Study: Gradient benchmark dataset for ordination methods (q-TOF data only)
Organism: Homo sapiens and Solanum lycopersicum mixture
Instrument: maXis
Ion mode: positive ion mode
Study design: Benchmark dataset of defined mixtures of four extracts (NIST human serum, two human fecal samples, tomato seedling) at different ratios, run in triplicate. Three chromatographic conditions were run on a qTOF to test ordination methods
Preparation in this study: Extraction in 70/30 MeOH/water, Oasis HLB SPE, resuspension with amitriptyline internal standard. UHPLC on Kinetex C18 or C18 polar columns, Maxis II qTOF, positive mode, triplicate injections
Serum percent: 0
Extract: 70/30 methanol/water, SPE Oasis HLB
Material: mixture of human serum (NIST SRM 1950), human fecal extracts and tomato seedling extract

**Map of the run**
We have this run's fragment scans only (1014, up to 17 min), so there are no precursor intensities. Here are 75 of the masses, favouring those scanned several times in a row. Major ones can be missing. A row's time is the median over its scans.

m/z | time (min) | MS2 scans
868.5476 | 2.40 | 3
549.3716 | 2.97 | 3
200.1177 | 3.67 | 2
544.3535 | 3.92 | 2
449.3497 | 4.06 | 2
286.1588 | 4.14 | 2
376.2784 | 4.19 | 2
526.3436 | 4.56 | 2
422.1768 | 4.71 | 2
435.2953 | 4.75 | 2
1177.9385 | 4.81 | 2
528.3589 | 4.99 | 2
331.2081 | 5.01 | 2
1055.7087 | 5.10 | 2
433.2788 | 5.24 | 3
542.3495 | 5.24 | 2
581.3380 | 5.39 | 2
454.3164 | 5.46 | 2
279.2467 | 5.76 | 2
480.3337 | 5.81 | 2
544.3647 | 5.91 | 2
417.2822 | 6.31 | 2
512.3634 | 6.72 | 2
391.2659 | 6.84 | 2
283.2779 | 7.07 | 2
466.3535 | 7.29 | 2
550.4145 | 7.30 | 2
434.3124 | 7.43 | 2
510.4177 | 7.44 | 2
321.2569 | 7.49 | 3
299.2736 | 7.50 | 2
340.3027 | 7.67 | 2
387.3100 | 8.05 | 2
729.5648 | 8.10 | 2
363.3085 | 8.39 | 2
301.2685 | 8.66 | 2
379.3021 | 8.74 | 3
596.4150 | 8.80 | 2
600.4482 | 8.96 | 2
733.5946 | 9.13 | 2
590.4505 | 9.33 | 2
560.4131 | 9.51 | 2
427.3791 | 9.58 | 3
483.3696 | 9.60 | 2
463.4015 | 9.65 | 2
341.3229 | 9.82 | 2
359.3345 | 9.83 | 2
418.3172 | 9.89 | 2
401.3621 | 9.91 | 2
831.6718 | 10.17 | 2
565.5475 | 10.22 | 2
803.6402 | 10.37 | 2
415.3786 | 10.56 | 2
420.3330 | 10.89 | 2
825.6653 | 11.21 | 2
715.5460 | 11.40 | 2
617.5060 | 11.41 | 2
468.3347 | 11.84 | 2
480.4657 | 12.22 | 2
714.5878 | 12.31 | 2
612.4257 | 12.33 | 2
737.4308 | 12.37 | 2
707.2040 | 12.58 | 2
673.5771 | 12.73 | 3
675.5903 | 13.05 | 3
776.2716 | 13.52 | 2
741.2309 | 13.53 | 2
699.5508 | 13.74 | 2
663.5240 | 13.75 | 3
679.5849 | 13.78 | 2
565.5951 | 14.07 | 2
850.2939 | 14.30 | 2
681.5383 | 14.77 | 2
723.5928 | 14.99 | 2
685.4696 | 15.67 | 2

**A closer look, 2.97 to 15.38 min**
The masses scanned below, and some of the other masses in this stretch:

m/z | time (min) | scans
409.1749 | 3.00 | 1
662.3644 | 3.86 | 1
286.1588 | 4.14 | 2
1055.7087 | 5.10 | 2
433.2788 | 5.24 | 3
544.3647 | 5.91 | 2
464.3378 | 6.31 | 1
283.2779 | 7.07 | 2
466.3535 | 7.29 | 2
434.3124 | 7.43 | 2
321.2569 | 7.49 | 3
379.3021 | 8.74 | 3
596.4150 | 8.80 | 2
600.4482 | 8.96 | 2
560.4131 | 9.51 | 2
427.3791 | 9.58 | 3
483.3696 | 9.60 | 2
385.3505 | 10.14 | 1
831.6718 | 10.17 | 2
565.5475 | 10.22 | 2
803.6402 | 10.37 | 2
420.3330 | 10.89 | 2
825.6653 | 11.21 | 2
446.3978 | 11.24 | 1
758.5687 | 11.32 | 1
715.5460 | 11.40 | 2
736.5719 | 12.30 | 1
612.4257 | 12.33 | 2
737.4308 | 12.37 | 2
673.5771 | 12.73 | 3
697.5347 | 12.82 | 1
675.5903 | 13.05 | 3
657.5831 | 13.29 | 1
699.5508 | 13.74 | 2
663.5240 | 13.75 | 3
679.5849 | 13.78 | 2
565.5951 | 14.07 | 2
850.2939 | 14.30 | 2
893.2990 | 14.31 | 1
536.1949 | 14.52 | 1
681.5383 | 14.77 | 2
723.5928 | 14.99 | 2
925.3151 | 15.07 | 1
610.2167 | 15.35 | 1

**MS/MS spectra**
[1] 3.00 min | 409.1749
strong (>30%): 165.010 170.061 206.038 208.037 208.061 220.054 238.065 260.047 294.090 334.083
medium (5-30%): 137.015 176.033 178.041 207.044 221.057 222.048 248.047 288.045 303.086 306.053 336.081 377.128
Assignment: Reads as metal adduct ion. Estimated probability 0.66.

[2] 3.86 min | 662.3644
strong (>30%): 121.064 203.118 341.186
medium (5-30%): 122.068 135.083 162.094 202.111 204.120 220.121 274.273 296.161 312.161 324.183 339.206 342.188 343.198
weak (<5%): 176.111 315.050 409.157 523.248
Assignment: Ion formula probably C41H48N3O5+. This scan alone may not settle the call. Estimated probability 0.73.

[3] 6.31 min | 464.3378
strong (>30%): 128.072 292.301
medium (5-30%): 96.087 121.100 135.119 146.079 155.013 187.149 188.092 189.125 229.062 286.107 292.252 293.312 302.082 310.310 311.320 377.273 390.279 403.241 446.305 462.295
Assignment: Ion formula probably C27H46NO5+. The call may need more than this one scan. Estimated probability 0.58.

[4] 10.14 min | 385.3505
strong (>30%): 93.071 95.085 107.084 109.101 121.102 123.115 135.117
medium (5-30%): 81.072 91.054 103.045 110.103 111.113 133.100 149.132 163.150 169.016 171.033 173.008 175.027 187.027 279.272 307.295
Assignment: Ion formula probably C27H45O+. Estimated probability 0.63.

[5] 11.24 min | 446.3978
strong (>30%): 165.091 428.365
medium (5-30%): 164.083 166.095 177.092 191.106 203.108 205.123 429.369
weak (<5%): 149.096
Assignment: The ion is C29H52NO2+. Estimated probability 0.93.
Structure candidates for C29H48O2 [M+NH4]+, most likely first: C=C(C)CCCC(C)CCCC(C)CCCC1(C)CCc2c(C)c(O)c(C)c(C)c2O1, p=0.26 | Cc1c(C)c2c(c(C)c1O)CCC(C)(CCCC(C)CCCC(C)CCC1CC1C)O2, p=0.04 | something else, p=0.70

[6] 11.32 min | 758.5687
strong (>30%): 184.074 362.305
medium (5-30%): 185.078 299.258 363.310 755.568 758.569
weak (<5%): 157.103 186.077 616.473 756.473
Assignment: Likely the lipid PC 34:2 (C42H80NO8P, [M+H]+). Estimated probability 0.81.

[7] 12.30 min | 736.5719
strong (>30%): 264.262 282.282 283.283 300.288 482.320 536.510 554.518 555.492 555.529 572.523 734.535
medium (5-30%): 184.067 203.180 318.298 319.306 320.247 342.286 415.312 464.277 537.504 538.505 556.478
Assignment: Ion formula probably C43H78NO8+. Estimated probability 0.57.

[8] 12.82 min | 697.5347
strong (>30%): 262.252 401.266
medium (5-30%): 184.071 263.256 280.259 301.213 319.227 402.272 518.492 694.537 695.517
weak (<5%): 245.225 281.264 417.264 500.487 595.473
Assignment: Ion formula probably C42H74NaO6+. This scan alone may not settle the call.

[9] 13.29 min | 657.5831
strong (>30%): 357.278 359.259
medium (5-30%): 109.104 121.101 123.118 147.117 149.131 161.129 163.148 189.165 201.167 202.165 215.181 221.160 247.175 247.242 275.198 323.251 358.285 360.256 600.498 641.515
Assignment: Ion formula probably C43H77O4+. Estimated probability 0.57.

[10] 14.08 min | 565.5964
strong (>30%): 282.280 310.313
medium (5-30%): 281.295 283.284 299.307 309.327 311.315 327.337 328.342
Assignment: C37H77N2O+; most likely C37H76N2O as [M+H]+. No structure assigned. Estimated probability 0.97.

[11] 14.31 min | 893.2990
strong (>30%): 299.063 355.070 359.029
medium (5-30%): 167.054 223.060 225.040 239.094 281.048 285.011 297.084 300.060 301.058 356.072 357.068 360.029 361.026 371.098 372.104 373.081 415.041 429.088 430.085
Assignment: Reads as siloxane background ion. Estimated probability 0.95.

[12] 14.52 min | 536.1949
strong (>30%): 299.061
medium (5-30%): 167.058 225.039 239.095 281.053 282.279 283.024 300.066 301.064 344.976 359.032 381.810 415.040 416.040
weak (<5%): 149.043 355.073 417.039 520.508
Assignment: Reads as siloxane background ion. Estimated probability 0.95.

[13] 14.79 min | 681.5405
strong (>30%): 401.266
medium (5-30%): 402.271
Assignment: Ion formula probably C44H73O5+. This scan alone may not settle the call. Estimated probability 0.73.

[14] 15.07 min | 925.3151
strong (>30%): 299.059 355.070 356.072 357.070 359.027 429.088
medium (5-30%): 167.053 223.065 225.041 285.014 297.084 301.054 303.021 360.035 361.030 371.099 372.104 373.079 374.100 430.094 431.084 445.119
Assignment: Reads as siloxane background ion. Estimated probability 0.95.

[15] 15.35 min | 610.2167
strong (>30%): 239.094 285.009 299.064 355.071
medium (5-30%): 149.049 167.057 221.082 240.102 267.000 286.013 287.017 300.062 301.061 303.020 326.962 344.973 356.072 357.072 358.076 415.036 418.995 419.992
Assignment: Reads as siloxane background ion. Estimated probability 0.95.

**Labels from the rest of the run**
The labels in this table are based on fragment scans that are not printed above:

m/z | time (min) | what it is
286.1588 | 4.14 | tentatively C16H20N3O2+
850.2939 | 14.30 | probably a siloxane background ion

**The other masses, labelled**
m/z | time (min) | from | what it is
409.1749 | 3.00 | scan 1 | probably a metal adduct ion
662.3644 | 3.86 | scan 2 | tentatively C41H48N3O5+
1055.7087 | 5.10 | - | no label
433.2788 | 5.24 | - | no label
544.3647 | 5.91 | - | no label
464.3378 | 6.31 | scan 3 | tentatively C27H46NO5+
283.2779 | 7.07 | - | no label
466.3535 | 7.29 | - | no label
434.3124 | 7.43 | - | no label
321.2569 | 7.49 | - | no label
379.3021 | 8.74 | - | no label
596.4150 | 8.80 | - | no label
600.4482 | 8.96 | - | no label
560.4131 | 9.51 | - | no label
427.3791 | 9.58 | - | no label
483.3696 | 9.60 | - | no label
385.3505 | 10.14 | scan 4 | tentatively C27H45O+
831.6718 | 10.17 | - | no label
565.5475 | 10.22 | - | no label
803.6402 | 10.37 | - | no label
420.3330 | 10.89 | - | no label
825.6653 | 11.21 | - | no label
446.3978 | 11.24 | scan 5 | C29H52NO2+
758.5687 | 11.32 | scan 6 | likely PC 34:2, C42H80NO8P [M+H]+
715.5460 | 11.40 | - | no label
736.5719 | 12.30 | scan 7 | tentatively C43H78NO8+
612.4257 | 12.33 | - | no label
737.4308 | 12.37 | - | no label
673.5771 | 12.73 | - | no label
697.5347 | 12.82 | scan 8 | tentatively C42H74NaO6+
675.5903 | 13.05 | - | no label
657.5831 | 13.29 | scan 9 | tentatively C43H77O4+
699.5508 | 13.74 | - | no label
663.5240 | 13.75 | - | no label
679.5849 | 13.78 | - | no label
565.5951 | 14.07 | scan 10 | probably C37H76N2O [M+H]+
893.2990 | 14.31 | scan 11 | probably a siloxane background ion
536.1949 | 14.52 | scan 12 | probably a siloxane background ion
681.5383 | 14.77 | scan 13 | tentatively C44H73O5+
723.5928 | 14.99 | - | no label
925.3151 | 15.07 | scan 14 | probably a siloxane background ion
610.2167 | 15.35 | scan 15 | probably a siloxane background ion